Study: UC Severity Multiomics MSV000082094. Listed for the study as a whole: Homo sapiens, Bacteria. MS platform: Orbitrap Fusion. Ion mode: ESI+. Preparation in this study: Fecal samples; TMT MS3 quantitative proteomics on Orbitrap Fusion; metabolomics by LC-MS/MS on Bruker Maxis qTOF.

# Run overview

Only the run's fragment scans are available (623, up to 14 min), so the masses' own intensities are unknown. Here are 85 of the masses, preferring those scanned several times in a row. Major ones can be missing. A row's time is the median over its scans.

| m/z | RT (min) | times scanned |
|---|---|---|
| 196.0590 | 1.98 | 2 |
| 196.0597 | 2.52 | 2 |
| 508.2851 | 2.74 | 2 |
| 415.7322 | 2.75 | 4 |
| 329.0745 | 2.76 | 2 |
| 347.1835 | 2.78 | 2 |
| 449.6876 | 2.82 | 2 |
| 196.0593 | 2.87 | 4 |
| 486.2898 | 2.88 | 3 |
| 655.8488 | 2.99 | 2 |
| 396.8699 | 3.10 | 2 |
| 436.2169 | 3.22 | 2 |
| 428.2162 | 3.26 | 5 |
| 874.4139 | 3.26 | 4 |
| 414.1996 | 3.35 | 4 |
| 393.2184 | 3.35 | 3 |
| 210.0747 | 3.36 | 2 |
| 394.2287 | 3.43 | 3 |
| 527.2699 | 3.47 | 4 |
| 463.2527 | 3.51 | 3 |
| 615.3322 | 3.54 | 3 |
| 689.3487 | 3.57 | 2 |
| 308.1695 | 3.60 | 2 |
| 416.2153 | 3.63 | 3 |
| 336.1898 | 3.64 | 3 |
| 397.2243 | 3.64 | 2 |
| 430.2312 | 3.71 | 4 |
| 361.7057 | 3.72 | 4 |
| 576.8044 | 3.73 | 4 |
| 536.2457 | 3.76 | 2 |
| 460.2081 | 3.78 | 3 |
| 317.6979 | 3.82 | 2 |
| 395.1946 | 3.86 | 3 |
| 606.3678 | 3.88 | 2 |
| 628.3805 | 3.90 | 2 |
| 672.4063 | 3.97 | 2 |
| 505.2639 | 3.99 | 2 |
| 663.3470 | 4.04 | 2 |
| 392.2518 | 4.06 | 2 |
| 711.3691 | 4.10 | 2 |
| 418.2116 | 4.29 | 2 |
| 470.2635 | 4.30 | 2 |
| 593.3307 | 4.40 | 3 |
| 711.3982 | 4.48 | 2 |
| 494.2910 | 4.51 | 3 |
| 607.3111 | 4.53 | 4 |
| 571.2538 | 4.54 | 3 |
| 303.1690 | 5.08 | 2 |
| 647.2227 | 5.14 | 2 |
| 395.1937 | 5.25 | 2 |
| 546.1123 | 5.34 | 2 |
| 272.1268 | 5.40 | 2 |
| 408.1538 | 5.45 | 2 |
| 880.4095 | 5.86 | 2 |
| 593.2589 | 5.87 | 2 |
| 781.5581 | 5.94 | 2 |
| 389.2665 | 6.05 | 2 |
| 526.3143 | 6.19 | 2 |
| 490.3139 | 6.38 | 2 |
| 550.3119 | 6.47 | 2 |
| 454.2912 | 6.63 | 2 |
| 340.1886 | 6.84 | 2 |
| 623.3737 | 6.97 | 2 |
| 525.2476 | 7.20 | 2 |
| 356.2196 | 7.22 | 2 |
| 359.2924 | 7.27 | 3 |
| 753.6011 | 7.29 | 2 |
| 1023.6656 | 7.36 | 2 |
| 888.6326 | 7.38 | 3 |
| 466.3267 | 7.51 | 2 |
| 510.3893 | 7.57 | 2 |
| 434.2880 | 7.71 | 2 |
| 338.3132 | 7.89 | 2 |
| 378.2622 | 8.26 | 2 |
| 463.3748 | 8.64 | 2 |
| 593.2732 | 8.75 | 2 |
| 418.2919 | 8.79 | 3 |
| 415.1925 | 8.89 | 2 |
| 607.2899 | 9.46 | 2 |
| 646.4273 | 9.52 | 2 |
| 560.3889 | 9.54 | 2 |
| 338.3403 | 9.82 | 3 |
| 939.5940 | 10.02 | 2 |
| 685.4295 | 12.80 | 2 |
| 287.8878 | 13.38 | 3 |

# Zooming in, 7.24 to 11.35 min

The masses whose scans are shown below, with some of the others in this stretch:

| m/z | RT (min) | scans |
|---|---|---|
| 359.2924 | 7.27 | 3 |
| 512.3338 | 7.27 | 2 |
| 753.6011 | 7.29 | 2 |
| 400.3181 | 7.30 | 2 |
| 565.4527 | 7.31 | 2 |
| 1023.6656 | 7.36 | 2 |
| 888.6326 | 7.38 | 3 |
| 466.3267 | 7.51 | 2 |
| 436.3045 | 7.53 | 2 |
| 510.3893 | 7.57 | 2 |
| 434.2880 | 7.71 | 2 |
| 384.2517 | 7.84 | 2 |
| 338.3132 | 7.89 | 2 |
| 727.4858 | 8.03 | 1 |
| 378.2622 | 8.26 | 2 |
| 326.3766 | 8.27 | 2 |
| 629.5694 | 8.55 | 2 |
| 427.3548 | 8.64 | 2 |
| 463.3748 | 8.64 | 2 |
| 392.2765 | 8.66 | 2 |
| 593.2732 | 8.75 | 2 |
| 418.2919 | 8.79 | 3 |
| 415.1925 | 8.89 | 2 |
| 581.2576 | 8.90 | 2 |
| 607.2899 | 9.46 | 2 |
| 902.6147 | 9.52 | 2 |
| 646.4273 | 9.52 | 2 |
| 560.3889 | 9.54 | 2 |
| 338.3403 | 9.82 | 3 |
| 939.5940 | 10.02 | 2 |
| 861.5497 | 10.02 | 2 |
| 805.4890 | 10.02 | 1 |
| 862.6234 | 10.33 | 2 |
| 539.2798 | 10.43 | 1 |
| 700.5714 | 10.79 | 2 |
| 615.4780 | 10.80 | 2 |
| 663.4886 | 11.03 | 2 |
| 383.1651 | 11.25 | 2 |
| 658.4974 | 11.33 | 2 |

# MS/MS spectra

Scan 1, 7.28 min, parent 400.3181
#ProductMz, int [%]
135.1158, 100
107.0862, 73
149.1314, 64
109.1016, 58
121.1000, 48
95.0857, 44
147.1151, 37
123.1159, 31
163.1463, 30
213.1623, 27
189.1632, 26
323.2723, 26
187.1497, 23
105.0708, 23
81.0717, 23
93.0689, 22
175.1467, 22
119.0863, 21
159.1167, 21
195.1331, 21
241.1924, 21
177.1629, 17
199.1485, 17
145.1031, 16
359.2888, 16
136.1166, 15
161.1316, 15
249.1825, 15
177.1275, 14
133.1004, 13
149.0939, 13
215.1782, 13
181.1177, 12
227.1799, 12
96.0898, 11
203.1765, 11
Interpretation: Ion formula probably C26H42NO2+. This ion alone may not settle the call.
Assigned peaks: 323.2723 C24H35+ loss of C2H7NO2; 215.1782 C16H23+; 213.1623 C16H21+; 199.1485 C15H19+; 189.1632 C14H21+; 177.1629 C13H21+; 177.1275 C12H17O+; 175.1467 C13H19+; 161.1316 C12H17+; 159.1167 C12H15+; 149.1314 C11H17+; 135.1158 C10H15+; 133.1004 C10H13+; 123.1159 C9H15+; 121.1000 C9H13+; 109.1016 C8H13+; 95.0857 C7H11+; 93.0689 C7H9+

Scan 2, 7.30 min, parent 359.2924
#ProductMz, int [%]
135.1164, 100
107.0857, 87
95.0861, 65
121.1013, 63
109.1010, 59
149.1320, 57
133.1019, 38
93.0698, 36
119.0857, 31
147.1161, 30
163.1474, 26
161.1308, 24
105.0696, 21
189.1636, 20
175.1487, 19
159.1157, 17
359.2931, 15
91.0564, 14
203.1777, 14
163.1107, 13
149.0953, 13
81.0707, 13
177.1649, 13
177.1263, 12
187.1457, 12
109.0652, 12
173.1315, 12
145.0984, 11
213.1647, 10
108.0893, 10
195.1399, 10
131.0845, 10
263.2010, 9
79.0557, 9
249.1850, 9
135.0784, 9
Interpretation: [M+H-H2O]+ of C24H40O3; best candidate, uncertain: Lithocholic acid, CC(CCC(=O)O)C1CCC2C3CCC4CC(O)CCC4(C)C3CCC12C. Class: Steroids and steroid derivatives.
Structure candidates for C24H40O3 [M+H-H2O]+, most likely first: Lithocholic acid, CC(CCC(=O)O)C1CCC2C3CCC4CC(O)CCC4(C)C3CCC12C, p=59%; CC(CCC(=O)O)C1CCC2C3CCC4CCCC(O)C4(C)C3CCC12C, p=4%; 7alpha-Hydroxy-5beta-cholan-24-oic Acid, CC(CCC(=O)O)C1CCC2C3C(O)CC4CCCCC4(C)C3CCC12C, p=3%; not listed, p=34%
Assigned peaks: 359.2931 C24H39O2+ (precursor); 249.1850 C16H25O2+; 189.1636 C14H21+; 177.1263 C12H17O+; 173.1315 C13H17+; 163.1474 C12H19+; 163.1107 C11H15O+; 159.1157 C12H15+; 149.1320 C11H17+; 149.0953 C10H13O+; 147.1161 C11H15+; 135.1164 C10H15+; 131.0845 C10H11+; 121.1013 C9H13+; 119.0857 C9H11+; 109.1010 C8H13+; 109.0652 C7H9O+; 107.0857 C8H11+; 105.0696 C8H9+; 95.0861 C7H11+; 93.0698 C7H9+

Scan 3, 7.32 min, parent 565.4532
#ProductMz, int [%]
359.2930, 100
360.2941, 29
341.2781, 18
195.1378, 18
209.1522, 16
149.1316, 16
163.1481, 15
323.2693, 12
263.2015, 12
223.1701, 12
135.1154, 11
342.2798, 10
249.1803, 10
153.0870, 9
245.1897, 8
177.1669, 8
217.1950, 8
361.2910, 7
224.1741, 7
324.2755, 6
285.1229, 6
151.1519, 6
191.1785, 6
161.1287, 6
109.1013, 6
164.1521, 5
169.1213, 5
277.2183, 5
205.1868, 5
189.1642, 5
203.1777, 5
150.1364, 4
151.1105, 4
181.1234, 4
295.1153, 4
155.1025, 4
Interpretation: Small ions: 163.1481 C12H19+, 149.1316 C11H17+, 109.1013 C8H13+. Candidate ion formulas, none certain: C33H61N2O5+, score 0.15. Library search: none.

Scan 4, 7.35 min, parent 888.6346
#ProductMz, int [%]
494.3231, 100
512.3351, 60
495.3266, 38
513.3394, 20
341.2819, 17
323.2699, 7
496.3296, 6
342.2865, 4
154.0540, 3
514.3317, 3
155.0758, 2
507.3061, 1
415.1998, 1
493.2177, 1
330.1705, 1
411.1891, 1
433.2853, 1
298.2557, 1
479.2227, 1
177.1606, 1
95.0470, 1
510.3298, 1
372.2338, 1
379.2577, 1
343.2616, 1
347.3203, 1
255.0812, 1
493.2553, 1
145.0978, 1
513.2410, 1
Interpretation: Ion formula probably C54H88NaO8+. What was isolated is the M+1 isotope of that ion.

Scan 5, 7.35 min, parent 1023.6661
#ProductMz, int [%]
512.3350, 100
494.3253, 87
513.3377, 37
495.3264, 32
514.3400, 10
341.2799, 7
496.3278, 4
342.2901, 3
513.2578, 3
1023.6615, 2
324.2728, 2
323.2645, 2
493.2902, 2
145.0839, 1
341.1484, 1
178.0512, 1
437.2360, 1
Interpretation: Ion formula probably C62H91N2O10+.
Assigned peaks: 1023.6615 C62H91N2O10+ (precursor); 512.3350 C31H46NO5+; 494.3253 C31H44NO4+; 341.2799 C19H37N2O3+

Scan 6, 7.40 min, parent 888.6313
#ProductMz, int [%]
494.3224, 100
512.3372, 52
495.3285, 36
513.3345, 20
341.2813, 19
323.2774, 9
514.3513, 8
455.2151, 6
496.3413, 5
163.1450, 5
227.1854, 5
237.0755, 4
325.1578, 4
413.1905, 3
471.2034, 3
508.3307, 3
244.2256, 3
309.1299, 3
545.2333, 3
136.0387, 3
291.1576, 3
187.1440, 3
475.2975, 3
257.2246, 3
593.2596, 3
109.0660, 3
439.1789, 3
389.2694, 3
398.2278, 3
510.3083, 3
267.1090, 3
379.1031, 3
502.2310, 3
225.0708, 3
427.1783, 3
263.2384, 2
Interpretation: Ion formula probably C54H88NaO8+. What was isolated is the M+1 isotope of that ion.

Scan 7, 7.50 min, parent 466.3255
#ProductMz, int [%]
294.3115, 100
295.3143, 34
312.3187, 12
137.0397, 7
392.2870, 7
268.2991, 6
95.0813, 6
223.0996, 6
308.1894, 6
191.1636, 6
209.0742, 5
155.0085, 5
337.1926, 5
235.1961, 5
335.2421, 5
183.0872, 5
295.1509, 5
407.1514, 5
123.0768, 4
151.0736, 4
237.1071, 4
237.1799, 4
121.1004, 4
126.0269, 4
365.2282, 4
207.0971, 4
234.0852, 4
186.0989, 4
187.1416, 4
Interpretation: The ion is C23H49NO6P+. A better scan would help confirm this.

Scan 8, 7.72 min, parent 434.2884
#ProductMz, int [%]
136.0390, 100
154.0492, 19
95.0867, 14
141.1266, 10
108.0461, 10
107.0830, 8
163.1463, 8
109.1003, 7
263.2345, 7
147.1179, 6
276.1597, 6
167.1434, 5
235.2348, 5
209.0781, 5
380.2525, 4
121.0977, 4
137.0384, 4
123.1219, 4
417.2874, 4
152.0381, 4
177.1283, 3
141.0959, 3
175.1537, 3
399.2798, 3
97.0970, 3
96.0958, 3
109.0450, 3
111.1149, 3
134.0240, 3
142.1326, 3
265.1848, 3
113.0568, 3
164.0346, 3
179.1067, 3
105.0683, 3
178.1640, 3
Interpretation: The ion is C25H40NO5+.
Structure candidates, most likely first: 3-Nitrobenzyl 3-oxooctadecanoate, CCCCCCCCCCCCCCCC(=O)CC(=O)OCc1cccc([N+](=O)[O-])c1 as [M+H]+, p=15%; CC(=CCCC(C=O)=CCC(O)C1=CC(=O)OC1O)CCC1=C(C)CCCC1(C)C as [M+NH4]+, p=7%; not listed, p=78%
Assigned peaks: 276.1597 C16H22NO3+; 167.1434 C11H19O+; 154.0492 C7H8NO3+; 141.1266 C9H17O+; 136.0390 C7H6NO2+; 109.1003 C8H13+

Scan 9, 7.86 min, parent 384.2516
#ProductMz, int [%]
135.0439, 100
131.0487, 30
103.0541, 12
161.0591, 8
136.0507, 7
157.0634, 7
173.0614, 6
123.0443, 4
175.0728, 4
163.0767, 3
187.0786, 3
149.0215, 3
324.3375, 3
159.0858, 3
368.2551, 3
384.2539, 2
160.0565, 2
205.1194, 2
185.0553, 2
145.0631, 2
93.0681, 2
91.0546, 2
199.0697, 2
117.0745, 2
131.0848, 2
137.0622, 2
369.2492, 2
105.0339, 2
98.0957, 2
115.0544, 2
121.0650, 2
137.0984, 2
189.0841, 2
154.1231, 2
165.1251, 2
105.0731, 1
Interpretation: [M+H]+ of guineensine (C24H33NO3); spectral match. CC(C)CNC(=O)C=CC=CCCCCCCC=Cc1ccc2c(c1)OCO2 The spectrum does not place double bonds or branches. Class: Organoheterocyclic compounds > Benzodioxoles.
Assigned peaks: 384.2539 C24H34NO3+ (precursor); 161.0591 C10H9O2+; 157.0634 C11H9O+; 135.0439 C8H7O2+; 131.0487 C9H7O+; 123.0443 C7H7O2+; 121.0650 C8H9O+; 115.0544 C9H7+; 105.0339 C7H5O+; 103.0541 C8H7+

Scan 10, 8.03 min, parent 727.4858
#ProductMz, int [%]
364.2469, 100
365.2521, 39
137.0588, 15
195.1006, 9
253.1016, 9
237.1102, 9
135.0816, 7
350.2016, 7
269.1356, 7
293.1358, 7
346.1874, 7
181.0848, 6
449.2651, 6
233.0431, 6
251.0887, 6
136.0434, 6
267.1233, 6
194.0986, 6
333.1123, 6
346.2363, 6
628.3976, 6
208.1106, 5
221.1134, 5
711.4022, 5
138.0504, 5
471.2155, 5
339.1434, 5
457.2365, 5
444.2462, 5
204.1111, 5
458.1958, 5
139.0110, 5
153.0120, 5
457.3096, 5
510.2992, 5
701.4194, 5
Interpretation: Ion formula probably C42H67N2O8+.
Assigned peaks: 628.3976 C40H54NO5+; 449.2651 C24H37N2O6+; 364.2469 C21H34NO4+; 346.2363 C21H32NO3+; 339.1434 C17H23O7+; 333.1123 C21H17O4+; 253.1016 C8H17N2O7+; 233.0431 C12H9O5+; 221.1134 C8H17N2O5+; 208.1106 C15H14N+; 195.1006 C11H15O3+; 181.0848 C10H13O3+; 137.0588 C8H9O2+

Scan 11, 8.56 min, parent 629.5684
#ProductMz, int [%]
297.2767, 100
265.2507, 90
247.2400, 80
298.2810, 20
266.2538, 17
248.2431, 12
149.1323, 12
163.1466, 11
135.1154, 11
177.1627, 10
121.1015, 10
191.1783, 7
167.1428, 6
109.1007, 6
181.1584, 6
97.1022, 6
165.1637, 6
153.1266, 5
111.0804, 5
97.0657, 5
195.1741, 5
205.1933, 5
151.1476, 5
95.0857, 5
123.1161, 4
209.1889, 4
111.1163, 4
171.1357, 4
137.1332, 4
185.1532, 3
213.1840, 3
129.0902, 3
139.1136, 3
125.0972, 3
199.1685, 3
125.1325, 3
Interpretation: The ion is C38H77O6+.
Assigned peaks: 297.2767 C19H37O2+; 265.2507 C18H33O+; 209.1889 C14H25O+; 195.1741 C13H23O+; 191.1783 C14H23+; 181.1584 C12H21O+; 177.1627 C13H21+; 167.1428 C11H19O+; 165.1637 C12H21+; 153.1266 C10H17O+; 151.1476 C11H19+; 149.1323 C11H17+; 123.1161 C9H15+; 121.1015 C9H13+; 111.0804 C7H11O+; 109.1007 C8H13+; 95.0857 C7H11+

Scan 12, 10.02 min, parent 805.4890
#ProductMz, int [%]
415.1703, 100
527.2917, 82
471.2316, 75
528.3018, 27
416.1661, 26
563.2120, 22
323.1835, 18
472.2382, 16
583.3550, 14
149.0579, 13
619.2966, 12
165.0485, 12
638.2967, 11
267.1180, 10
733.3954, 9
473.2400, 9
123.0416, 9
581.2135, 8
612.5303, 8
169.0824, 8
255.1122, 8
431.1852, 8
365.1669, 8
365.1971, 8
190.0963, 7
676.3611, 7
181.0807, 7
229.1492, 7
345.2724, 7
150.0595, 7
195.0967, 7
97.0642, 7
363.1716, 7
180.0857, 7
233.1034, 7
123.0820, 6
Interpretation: Small ions: 97.0642 C6H9O+. No confident formula. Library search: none.

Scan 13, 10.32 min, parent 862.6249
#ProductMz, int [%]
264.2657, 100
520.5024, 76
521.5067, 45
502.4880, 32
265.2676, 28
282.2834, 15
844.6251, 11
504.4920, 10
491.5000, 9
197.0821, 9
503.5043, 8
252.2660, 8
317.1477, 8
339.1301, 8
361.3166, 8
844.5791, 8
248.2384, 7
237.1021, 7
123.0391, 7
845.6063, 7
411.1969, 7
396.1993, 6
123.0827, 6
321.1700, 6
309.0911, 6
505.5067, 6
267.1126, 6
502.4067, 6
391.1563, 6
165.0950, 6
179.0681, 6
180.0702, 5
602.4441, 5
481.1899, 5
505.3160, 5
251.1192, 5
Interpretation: The ion is C46H88NO13+. A better scan would help confirm this.

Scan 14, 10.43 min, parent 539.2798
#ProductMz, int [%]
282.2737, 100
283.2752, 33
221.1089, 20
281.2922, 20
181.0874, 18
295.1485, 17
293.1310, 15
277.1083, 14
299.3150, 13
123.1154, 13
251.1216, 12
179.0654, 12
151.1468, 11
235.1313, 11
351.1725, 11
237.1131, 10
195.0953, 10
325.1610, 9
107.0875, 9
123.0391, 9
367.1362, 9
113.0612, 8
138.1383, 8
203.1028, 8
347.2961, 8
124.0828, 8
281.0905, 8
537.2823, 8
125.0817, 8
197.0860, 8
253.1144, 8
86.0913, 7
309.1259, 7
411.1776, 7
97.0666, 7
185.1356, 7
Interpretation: Small ions: 125.0817 C5H9N4+. No confident formula. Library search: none.

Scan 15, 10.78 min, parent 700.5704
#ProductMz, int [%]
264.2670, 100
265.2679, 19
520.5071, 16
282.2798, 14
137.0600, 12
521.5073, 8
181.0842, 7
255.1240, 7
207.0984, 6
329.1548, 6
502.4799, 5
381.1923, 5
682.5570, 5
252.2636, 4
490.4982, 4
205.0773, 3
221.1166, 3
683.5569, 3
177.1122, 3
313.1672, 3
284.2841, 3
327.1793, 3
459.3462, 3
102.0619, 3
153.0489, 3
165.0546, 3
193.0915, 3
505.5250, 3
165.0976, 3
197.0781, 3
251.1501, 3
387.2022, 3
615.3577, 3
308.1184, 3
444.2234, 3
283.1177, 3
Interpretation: HexCer 18:1;O2/16:0, C40H77NO8, [M+H]+; hexosylceramide by its class-specific fragments.
Assigned peaks: 682.5570 C40H76NO7+ loss of H2O; 521.5073 C38H65+; 520.5071 C34H66NO2+; 502.4799 C30H64NO4+; 490.4982 C33H64NO+; 264.2670 C18H34N+; 137.0600 C8H9O2+

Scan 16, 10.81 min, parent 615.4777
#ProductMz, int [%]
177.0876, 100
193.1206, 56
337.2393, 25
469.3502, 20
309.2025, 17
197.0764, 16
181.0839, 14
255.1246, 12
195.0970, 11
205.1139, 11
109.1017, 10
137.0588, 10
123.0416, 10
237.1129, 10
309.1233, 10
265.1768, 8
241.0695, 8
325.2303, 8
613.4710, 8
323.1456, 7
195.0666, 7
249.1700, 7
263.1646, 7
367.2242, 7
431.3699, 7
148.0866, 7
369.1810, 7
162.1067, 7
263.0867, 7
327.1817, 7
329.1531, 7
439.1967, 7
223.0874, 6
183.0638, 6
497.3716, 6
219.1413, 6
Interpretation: Small ions: 148.0866 C8H10N3+. No confident formula. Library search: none.

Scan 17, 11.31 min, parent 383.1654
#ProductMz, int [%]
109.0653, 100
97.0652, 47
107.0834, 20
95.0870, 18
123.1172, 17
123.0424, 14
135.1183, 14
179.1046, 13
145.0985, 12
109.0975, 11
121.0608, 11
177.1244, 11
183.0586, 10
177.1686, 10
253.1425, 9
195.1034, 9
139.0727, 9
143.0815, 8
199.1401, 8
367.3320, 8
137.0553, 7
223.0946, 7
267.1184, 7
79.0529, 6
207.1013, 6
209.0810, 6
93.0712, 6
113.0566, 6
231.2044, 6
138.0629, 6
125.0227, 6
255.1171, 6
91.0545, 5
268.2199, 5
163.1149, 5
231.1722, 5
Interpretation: Ion formula probably C17H28NaO8+.
Assigned peaks: 267.1184 C12H20NaO5+; 253.1425 C14H21O4+; 231.1722 C14H24NaO+; 209.0810 C11H13O4+; 207.1013 C12H15O3+; 179.1046 C9H16NaO2+; 177.1244 C10H18NaO+; 139.0727 C6H12NaO2+; 125.0227 C6H5O3+; 123.1172 C9H15+; 113.0566 C4H10NaO2+; 109.0653 C7H9O+; 97.0652 C6H9O+; 91.0545 C7H7+

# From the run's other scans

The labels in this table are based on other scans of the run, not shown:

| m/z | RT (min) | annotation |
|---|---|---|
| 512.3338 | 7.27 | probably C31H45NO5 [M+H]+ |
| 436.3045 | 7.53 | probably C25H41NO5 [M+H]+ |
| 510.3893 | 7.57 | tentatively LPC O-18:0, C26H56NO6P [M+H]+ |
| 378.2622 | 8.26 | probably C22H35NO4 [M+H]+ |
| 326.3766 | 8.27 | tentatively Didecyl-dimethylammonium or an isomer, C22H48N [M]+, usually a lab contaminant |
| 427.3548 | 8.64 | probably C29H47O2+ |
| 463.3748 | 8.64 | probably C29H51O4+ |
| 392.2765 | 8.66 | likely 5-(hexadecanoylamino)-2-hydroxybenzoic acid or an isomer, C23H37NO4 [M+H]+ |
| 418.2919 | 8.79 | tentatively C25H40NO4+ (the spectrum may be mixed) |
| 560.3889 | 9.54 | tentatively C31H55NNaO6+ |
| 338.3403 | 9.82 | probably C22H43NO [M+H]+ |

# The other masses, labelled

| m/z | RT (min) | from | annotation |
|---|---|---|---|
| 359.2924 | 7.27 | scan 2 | tentatively Lithocholic acid, C24H40O3 [M+H-H2O]+ |
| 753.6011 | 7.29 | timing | probably [2M+H]+ of the molecule that gives 359.2924 (tentatively Lithocholic acid) |
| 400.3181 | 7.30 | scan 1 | tentatively C26H42NO2+ |
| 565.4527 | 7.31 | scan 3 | not assigned |
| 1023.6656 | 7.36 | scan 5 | tentatively C62H91N2O10+ |
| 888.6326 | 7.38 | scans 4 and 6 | perhaps an isotope peak of C54H88NaO8+ |
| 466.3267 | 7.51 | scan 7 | probably C23H49NO6P+ |
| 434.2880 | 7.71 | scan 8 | C25H40NO5+ |
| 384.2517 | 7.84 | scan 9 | putatively guineensine or an isomer, C24H33NO3 [M+H]+ |
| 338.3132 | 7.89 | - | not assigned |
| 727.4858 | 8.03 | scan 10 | tentatively C42H67N2O8+ |
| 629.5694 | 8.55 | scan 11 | C38H77O6+ |
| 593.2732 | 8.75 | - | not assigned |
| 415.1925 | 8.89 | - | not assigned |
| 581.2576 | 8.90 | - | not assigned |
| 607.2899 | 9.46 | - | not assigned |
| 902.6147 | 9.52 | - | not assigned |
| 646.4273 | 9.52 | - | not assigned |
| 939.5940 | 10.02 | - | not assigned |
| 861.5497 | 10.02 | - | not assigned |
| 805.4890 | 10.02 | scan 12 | not assigned |
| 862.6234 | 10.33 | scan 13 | probably C46H88NO13+ |
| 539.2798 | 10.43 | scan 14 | not assigned |
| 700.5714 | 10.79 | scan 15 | HexCer 18:1;O2/16:0, C40H77NO8 [M+H]+ |
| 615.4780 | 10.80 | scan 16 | not assigned |
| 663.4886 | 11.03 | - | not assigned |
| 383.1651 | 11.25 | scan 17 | tentatively C17H28NaO8+ |
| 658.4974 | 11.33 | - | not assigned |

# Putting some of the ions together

- At 7.27 min, 2 masses probably come from one molecule, tentatively Lithocholic acid (C24H40O3): 359.2924 [M+H-H2O]+ and 753.6011 [2M+H]+.